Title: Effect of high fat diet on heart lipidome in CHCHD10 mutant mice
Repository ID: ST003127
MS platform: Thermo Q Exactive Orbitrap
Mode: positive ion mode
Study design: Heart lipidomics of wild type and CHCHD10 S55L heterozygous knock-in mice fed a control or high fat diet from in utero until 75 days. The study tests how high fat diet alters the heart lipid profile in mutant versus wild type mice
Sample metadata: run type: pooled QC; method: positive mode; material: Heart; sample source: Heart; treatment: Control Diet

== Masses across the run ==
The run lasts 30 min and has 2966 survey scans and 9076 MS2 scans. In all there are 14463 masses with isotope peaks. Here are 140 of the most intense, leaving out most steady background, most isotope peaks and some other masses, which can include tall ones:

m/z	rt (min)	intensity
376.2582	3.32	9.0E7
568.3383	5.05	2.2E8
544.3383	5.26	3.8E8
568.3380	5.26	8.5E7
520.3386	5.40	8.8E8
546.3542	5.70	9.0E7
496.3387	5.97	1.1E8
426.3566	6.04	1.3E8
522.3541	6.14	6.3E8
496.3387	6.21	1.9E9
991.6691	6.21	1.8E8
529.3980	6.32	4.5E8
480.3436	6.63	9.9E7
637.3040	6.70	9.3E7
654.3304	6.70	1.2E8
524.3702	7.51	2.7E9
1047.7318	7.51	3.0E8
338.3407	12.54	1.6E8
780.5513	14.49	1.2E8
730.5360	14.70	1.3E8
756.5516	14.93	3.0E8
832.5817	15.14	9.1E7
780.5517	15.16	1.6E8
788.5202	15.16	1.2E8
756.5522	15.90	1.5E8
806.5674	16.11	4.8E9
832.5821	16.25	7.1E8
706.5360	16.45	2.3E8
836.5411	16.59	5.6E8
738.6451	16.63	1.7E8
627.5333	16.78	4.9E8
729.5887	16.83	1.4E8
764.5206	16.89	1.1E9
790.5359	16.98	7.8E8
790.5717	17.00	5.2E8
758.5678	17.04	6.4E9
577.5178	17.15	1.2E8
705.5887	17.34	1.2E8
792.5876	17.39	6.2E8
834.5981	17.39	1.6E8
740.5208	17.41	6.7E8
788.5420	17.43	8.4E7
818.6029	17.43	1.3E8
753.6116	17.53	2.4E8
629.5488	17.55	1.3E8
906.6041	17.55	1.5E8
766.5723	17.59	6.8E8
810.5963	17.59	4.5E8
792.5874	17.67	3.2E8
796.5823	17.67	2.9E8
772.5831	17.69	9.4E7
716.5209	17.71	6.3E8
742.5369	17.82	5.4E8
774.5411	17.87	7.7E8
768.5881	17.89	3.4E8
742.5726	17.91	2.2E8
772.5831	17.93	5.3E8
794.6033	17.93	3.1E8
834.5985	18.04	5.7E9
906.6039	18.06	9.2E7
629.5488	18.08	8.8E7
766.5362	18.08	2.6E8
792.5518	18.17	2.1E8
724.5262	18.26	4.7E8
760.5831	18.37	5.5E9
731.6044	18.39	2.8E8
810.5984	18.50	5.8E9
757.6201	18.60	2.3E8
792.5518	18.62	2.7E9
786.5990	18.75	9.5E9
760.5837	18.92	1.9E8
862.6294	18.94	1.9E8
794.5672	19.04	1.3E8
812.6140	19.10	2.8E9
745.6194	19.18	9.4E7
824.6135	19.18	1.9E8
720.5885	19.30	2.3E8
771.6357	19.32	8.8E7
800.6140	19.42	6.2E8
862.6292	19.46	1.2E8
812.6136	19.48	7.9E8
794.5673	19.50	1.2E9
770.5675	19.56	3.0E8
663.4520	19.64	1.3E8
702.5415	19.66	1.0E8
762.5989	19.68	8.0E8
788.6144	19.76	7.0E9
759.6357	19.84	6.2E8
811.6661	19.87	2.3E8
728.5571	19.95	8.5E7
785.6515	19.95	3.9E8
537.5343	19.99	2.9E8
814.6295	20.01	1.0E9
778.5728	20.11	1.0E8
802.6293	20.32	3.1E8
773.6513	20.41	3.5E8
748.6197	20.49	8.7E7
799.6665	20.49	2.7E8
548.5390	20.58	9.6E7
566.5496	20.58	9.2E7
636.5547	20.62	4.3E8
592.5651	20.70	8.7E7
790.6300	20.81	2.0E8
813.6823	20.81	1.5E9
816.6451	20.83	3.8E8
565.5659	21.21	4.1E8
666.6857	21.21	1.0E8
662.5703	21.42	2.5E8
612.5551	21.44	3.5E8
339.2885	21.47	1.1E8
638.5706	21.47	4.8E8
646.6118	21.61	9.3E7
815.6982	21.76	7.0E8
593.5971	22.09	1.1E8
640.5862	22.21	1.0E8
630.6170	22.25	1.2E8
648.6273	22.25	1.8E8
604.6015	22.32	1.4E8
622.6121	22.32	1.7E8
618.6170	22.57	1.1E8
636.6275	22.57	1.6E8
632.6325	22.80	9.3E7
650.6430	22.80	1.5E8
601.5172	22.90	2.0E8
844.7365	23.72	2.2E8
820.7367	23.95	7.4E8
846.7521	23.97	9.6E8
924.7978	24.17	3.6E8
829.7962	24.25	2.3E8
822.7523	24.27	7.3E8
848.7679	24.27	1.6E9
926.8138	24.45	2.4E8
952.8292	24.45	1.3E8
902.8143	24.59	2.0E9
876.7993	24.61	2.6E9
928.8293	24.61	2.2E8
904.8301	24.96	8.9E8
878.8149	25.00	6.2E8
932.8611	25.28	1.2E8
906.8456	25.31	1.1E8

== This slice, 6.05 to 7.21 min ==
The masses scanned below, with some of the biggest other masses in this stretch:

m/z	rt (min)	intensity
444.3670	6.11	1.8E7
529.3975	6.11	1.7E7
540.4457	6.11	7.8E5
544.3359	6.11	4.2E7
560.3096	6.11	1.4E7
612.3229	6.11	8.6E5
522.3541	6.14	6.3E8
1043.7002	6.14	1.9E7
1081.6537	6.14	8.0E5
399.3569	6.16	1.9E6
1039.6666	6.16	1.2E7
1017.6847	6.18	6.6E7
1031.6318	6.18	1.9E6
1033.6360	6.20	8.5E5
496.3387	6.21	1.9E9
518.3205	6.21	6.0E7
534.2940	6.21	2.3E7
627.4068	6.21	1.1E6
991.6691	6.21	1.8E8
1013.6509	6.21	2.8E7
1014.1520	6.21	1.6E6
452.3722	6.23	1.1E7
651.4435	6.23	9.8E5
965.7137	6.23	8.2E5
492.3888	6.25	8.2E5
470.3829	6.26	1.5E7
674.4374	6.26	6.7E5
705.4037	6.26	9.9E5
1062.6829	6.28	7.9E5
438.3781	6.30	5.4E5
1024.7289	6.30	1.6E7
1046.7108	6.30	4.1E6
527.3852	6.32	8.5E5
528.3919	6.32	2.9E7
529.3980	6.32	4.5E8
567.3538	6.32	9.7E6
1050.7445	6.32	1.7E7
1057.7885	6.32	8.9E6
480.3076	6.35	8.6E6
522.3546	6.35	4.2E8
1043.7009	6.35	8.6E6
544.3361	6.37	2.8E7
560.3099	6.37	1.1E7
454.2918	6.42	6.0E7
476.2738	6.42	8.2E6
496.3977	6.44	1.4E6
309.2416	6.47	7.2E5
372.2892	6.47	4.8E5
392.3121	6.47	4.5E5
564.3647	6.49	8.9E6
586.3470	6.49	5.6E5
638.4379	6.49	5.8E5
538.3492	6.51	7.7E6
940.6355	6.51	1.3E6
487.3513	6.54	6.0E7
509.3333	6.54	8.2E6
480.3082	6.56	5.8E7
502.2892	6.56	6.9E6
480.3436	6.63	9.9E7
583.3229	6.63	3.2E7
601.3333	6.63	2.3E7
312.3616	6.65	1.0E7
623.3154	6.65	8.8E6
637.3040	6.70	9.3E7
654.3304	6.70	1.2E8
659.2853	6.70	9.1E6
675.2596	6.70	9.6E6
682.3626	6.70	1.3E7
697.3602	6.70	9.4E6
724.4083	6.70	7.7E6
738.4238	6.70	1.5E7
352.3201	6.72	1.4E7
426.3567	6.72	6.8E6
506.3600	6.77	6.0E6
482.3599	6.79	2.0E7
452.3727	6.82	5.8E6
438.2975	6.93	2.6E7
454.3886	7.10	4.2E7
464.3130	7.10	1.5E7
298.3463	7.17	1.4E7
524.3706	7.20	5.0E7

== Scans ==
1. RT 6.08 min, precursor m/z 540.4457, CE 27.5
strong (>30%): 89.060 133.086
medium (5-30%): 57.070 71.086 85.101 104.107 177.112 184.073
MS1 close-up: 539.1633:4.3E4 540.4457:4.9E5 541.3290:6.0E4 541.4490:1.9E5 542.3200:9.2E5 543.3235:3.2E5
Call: Tentatively CCCCCCCCCCCCCCOCCOCCOCCOCCOCCOCCOCCO or a related isomer (C28H58O8, [M+NH4]+). Likely class: Organooxygen compounds.
Peaks:
57.070 C4H9+
71.086 C5H11+
85.101 C6H13+

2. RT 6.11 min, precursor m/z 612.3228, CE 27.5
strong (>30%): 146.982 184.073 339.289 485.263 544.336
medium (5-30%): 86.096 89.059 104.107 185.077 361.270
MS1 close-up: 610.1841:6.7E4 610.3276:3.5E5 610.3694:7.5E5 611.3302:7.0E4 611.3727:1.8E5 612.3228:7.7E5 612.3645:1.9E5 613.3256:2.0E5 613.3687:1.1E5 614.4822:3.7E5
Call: Fragments with one fitting formula: 104.107 C5H14NO+, 89.059 C4H9O2+, 86.096 C5H12N+.

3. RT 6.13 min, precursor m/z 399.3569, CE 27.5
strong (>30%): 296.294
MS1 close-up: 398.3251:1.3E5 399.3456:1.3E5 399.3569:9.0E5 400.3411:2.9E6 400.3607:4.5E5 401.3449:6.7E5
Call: Likely pendecamaine, CCCCCCCCCCCCCCCC(=O)NCCC[N+](C)(C)CC(=O)[O-] or a close isomer (C23H46N2O3, [M+H]+).
Peaks:
296.294 C19H38NO+ (loss of C4H9NO2)

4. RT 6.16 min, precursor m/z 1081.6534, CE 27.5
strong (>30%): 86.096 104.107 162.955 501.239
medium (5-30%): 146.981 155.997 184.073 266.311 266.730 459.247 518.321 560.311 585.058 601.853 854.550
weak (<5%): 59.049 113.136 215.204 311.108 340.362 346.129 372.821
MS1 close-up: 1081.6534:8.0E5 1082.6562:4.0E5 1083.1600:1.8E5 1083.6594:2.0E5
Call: Best ion formula, uncertain: C52H104KN2O14P2+. This ion alone may not settle the call.
Peaks:
59.049 C3H7O+
86.096 C5H12N+
104.107 C5H14NO+
162.955 C2H5KO4P+
346.129 C18H20NO6+

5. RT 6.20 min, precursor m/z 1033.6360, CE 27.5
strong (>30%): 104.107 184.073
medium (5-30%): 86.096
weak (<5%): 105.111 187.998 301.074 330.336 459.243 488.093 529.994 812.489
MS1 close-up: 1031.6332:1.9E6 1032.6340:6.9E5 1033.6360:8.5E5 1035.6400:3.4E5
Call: Fragments with one fitting formula: 104.107 C5H14NO+, 86.096 C5H12N+.

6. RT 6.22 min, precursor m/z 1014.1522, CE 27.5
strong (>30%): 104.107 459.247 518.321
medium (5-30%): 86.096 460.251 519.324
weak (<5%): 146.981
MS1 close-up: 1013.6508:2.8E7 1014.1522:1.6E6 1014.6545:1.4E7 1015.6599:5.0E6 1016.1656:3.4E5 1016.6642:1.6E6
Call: Fragments with one fitting formula: 104.107 C5H14NO+, 86.096 C5H12N+. The spectrum may be mixed.

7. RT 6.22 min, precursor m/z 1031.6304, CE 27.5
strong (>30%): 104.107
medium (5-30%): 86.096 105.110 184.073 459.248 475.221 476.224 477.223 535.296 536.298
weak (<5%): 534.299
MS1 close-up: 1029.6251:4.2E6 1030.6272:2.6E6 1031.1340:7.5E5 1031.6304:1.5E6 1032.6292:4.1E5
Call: Fragments with one fitting formula: 104.107 C5H14NO+, 86.096 C5H12N+.

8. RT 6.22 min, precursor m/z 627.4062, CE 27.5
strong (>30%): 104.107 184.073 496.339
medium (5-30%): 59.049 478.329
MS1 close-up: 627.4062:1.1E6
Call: Fragments with one fitting formula: 104.107 C5H14NO+, 59.049 C3H7O+.

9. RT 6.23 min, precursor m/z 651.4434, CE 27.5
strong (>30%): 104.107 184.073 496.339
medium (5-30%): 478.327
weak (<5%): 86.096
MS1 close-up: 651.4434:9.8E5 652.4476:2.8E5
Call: Fragments with one fitting formula: 104.107 C5H14NO+. Tentative formulas, best first: C31H64N4O8P+ 0.41.

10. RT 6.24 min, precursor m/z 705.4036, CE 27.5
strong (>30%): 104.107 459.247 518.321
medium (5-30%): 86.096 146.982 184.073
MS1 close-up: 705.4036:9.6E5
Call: Fragments with one fitting formula: 104.107 C5H14NO+, 86.096 C5H12N+.

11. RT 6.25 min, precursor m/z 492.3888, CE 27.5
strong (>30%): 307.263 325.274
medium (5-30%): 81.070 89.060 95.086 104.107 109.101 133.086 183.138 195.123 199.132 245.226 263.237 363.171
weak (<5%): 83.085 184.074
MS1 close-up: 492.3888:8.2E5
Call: Fragments with one fitting formula: 133.086 C6H13O3+, 109.101 C8H13+, 104.107 C5H14NO+, 95.086 C7H11+, 89.060 C4H9O2+, 81.070 C6H9+. Tentative formulas, best first: C26H54NO7+ 0.20.

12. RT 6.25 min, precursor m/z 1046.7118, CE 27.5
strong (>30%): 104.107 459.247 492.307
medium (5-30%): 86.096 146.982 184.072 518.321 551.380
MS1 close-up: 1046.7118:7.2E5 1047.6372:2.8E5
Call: Fragments with one fitting formula: 104.107 C5H14NO+, 86.096 C5H12N+.

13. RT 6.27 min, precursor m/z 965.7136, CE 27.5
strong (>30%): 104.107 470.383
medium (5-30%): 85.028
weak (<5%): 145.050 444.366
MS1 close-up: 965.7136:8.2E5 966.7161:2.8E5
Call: Fragments with one fitting formula: 104.107 C5H14NO+, 85.028 C4H5O2+.

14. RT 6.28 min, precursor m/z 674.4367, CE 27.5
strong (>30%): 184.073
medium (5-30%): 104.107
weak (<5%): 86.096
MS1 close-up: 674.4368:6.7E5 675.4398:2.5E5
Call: Probably PS 29:1, C35H66NO10P, as [M+H-H2O]+.
Peaks:
86.096 C5H12N+
104.107 C5H14NO+

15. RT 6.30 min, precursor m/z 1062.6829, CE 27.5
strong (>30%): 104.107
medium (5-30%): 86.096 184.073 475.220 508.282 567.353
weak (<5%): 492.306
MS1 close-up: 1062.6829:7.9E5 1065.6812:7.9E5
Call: Fragments with one fitting formula: 104.107 C5H14NO+, 86.096 C5H12N+.

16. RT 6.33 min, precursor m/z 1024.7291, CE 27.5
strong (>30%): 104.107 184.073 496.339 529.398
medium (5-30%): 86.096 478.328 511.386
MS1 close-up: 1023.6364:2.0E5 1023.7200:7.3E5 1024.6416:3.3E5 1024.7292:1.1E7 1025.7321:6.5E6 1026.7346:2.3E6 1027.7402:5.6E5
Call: Fragments with one fitting formula: 104.107 C5H14NO+, 86.096 C5H12N+.

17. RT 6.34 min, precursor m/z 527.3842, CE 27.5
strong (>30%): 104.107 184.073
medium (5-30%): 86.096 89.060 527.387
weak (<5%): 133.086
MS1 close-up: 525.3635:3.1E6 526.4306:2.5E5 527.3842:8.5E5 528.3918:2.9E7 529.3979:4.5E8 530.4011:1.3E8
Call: Fragments with one fitting formula: 104.107 C5H14NO+, 89.060 C4H9O2+, 86.096 C5H12N+.

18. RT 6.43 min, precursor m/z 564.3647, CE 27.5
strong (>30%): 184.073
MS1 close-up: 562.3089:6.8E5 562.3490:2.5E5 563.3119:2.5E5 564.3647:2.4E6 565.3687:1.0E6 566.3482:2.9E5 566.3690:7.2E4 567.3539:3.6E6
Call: Probably PC 20:1, C28H54NO8P, as [M+H]+.

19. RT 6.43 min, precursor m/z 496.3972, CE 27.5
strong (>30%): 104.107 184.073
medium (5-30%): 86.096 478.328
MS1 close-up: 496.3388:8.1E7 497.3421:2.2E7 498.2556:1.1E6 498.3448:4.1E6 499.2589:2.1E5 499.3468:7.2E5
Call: Fragments with one fitting formula: 104.107 C5H14NO+, 86.096 C5H12N+. The spectrum may be mixed.

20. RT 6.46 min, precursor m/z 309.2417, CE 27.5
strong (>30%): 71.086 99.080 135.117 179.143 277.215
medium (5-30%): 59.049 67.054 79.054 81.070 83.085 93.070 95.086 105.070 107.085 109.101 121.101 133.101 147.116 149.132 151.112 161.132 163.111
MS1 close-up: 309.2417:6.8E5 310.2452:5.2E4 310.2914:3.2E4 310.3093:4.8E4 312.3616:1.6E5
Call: Tentatively the lipid FA 18:3;O methyl ester (C19H32O3, [M+H]+).
Peaks:
59.049 C3H7O+
67.054 C5H7+
71.086 C5H11+
79.054 C6H7+
81.070 C6H9+
83.085 C6H11+
93.070 C7H9+
95.086 C7H11+
99.080 C6H11O+
105.070 C8H9+
107.085 C8H11+
109.101 C8H13+
121.101 C9H13+ (loss of C10H20O3)
133.101 C10H13+ (loss of C9H20O3)
135.117 C10H15+ (loss of C9H18O3)
147.116 C11H15+ (loss of C8H18O3)
149.132 C11H17+ (loss of C8H16O3)
151.112 C10H15O+ (loss of C9H18O2)
161.132 C12H17+ (loss of C7H16O3)
163.111 C11H15O+ (loss of C8H18O2)
179.143 C12H19O+ (loss of C7H14O2)
277.215 C18H29O2+ (loss of CH4O)

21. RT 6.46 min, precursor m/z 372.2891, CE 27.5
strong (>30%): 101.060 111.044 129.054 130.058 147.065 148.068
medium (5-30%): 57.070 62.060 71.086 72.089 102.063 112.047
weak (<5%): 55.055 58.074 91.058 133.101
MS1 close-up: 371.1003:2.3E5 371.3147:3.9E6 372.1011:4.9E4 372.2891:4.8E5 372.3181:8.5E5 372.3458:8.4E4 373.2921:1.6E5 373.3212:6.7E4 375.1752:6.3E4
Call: Fragments with one fitting formula: 147.065 C6H11O4+, 129.054 C6H9O3+, 111.044 C6H7O2+, 101.060 C5H9O2+, 71.086 C5H11+, 62.060 C2H8NO+, 57.070 C4H9+. The spectrum may be mixed.

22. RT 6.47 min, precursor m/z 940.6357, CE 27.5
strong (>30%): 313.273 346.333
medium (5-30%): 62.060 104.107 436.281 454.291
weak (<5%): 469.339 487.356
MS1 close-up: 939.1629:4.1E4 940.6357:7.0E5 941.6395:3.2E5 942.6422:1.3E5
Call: Fragments with one fitting formula: 104.107 C5H14NO+, 62.060 C2H8NO+.

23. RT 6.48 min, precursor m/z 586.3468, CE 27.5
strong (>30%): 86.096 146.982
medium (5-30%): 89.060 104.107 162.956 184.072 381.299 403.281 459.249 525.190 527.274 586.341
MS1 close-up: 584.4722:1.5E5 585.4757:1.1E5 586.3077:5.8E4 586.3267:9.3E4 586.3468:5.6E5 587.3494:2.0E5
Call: Elutes with scan 18, and the two masses fit one molecule, C28H54NO8P, as [M+H]+ there and [M+Na]+ here. Probably PC 20:1, C28H54NO8P, as [M+Na]+. This ion alone may not settle the call.
Peaks:
86.096 C5H12N+
104.107 C5H14NO+
146.982 C2H5NaO4P+
381.299 C23H41O4+
403.281 C23H40NaO4+ (loss of C5H14NO4P)
459.249 C23H40O7P+
527.274 C25H45NaO8P+ (loss of C3H9N)
586.341 precursor

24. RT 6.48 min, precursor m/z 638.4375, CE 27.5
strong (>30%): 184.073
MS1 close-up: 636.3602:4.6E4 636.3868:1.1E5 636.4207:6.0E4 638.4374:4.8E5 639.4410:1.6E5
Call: Tentatively the lipid PC O-24:1;O2 (C32H64NO9P, [M+H]+).

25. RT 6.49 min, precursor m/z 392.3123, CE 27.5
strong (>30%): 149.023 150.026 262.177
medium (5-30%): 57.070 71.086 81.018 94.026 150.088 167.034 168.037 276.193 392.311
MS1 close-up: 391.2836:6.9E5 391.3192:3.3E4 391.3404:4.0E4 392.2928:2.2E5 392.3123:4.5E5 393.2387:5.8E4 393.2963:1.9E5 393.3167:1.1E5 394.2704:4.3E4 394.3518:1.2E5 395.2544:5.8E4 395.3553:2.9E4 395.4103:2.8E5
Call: Fragments with one fitting formula: 71.086 C5H11+, 57.070 C4H9+.

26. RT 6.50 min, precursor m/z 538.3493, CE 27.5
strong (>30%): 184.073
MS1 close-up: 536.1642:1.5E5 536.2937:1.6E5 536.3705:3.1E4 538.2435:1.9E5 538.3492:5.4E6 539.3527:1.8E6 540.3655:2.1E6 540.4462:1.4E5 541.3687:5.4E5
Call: C26H53NO8P+; most likely C26H52NO8P as [M+H]+. No structure assigned.

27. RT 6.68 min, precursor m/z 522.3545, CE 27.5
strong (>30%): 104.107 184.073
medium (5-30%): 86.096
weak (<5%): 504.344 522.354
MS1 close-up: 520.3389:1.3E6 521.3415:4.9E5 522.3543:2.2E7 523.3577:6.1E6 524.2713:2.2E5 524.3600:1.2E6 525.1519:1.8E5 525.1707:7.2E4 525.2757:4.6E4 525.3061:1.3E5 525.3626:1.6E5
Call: lysophosphatidylcholine; LPC 18:1; C26H52NO7P; [M+H]+.
Peaks:
86.096 C5H12N+
104.107 C5H14NO+
504.344 C26H51NO6P+ (loss of H2O)
522.354 precursor

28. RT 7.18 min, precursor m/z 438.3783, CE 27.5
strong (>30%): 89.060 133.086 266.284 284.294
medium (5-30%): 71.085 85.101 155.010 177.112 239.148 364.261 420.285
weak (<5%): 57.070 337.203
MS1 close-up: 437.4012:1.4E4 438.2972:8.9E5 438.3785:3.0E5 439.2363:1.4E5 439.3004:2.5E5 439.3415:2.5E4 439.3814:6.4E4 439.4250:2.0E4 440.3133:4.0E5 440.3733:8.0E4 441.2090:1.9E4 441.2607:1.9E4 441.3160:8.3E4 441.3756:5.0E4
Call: Best ion formula, uncertain: C23H52NO6+. This scan alone may not settle the call. The spectrum may be mixed.

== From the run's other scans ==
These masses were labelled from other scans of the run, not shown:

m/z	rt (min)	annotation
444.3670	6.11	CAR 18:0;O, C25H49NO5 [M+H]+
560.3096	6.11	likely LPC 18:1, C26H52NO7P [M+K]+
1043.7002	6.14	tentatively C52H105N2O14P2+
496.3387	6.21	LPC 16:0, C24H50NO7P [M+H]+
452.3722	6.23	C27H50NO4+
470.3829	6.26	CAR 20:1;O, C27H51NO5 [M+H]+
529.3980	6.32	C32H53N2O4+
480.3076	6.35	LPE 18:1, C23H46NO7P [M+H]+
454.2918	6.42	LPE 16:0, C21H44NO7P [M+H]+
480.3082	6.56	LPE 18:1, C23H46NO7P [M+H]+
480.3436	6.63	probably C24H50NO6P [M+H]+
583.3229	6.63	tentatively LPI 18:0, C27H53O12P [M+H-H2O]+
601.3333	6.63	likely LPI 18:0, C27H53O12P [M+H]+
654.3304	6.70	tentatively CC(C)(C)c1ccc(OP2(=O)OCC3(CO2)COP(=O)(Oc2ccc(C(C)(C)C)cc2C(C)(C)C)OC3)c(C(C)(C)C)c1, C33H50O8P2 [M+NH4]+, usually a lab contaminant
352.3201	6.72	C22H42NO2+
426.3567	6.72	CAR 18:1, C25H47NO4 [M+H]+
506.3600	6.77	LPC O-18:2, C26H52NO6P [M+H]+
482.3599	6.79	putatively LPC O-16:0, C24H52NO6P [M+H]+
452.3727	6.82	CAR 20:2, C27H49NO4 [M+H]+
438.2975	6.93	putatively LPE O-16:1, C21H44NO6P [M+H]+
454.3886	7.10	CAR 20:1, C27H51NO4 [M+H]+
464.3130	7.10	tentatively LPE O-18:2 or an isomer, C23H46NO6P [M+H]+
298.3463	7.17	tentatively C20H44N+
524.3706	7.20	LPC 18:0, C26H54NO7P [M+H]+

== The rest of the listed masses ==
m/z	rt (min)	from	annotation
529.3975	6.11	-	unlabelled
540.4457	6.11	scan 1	tentatively CCCCCCCCCCCCCCOCCOCCOCCOCCOCCOCCOCCO or an isomer, C28H58O8 [M+NH4]+, usually a lab contaminant
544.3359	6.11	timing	probably [M+Na]+ of the molecule that gives 560.3096 (likely LPC 18:1)
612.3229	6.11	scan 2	unlabelled
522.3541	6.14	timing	probably [M+H]+ of the molecule that gives 560.3096 (likely LPC 18:1)
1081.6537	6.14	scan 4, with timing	probably [2M+K]+ of the molecule that gives 560.3096 (likely LPC 18:1)
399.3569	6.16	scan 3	likely pendecamaine or an isomer, C23H46N2O3 [M+H]+, usually a lab contaminant
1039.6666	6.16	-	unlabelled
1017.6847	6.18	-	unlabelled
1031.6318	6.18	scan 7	unlabelled
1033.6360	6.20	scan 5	unlabelled
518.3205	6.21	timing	probably [M+Na]+ of the molecule that gives 496.3387 (LPC 16:0)
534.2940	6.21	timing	probably [M+K]+ of the molecule that gives 496.3387 (LPC 16:0)
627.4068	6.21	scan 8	unlabelled
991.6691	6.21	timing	probably [2M+H]+ of the molecule that gives 496.3387 (LPC 16:0)
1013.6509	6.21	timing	probably [2M+Na]+ of the molecule that gives 496.3387 (LPC 16:0)
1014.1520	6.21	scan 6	unlabelled
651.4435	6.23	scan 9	unlabelled
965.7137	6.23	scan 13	unlabelled
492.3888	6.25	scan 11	unlabelled
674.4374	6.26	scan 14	likely PS 29:1, C35H66NO10P [M+H-H2O]+
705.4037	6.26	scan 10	unlabelled
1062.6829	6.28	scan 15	unlabelled
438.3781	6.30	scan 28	tentatively C23H52NO6+ (the spectrum may be mixed)
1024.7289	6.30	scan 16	unlabelled
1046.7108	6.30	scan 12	unlabelled
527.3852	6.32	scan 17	unlabelled
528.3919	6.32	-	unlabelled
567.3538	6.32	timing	probably [M+K]+ of the molecule that gives 529.3980 (C32H52N2O4)
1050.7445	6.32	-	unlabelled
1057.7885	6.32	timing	probably [2M+H]+ of the molecule that gives 529.3980 (C32H52N2O4)
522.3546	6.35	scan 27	LPC 18:1, C26H52NO7P [M+H]+
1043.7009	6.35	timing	probably [2M+H]+ of the molecule that gives 522.3546 (LPC 18:1)
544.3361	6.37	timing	probably [M+Na]+ of the molecule that gives 522.3546 (LPC 18:1)
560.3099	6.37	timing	probably [M+K]+ of the molecule that gives 522.3546 (LPC 18:1)
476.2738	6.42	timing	probably [M+Na]+ of the molecule that gives 454.2918 (LPE 16:0)
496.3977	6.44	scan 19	unlabelled
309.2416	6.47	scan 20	tentatively FA 18:3;O methyl ester, C19H32O3 [M+H]+
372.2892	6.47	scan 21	unlabelled
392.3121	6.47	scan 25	unlabelled
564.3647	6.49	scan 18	likely PC 20:1, C28H54NO8P [M+H]+
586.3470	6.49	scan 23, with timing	probably [M+Na]+ of the molecule that gives 564.3647 (likely PC 20:1)
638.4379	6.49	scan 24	tentatively PC O-24:1;O2, C32H64NO9P [M+H]+
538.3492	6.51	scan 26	probably C26H52NO8P [M+H]+
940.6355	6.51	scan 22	unlabelled
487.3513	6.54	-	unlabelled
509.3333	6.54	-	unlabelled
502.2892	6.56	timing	probably [M+Na]+ of the molecule that gives 480.3082 (LPE 18:1)
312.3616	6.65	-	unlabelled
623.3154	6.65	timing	probably [M+Na]+ of the molecule that gives 601.3333 (likely LPI 18:0)
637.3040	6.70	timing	probably [M+H]+ of the molecule that gives 654.3304 (C33H50O8P2), usually a lab contaminant
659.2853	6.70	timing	probably [M+Na]+ of the molecule that gives 654.3304 (C33H50O8P2), usually a lab contaminant
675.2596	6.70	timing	probably [M+K]+ of the molecule that gives 654.3304 (C33H50O8P2), usually a lab contaminant
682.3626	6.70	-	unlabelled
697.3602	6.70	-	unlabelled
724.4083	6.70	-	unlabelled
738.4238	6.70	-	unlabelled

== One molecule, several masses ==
- At 6.11 min, 4 masses probably come from one molecule, likely LPC 18:1 (C26H52NO7P): 560.3096 [M+K]+, 522.3541 [M+H]+, 544.3359 [M+Na]+ and 1081.6537 [2M+K]+.
- At 6.21 min, 5 masses probably come from one molecule, LPC 16:0 (C24H50NO7P): 496.3387 [M+H]+, 518.3205 [M+Na]+, 534.2940 [M+K]+, 991.6691 [2M+H]+ and 1013.6509 [2M+Na]+.
- At 6.32 min, 3 masses probably come from one molecule, C32H52N2O4: 529.3980 [M+H]+, 567.3538 [M+K]+ and 1057.7885 [2M+H]+.
- At 6.35 min, 4 masses probably come from one molecule, LPC 18:1 (C26H52NO7P): 522.3546 [M+H]+, 544.3361 [M+Na]+, 560.3099 [M+K]+ and 1043.7009 [2M+H]+.
- At 6.42 min, 2 masses probably come from one molecule, LPE 16:0 (C21H44NO7P): 454.2918 [M+H]+ and 476.2738 [M+Na]+.
- At 6.49 min, 2 masses probably come from one molecule, likely PC 20:1 (C28H54NO8P): 564.3647 [M+H]+ and 586.3470 [M+Na]+.
- At 6.56 min, 2 masses probably come from one molecule, LPE 18:1 (C23H46NO7P): 480.3082 [M+H]+ and 502.2892 [M+Na]+.
- At 6.63 min, 2 masses probably come from one molecule, likely LPI 18:0 (C27H53O12P): 601.3333 [M+H]+ and 623.3154 [M+Na]+.
- At 6.70 min, 4 masses probably come from one molecule, tentatively CC(C)(C)c1ccc(OP2(=O)OCC3(CO2)COP(=O)(Oc2ccc(C(C)(C)C)cc2C(C)(C)C)OC3)c(C(C)(C)C)c1 (C33H50O8P2), usually a lab contaminant: 654.3304 [M+NH4]+, 637.3040 [M+H]+, 659.2853 [M+Na]+ and 675.2596 [M+K]+.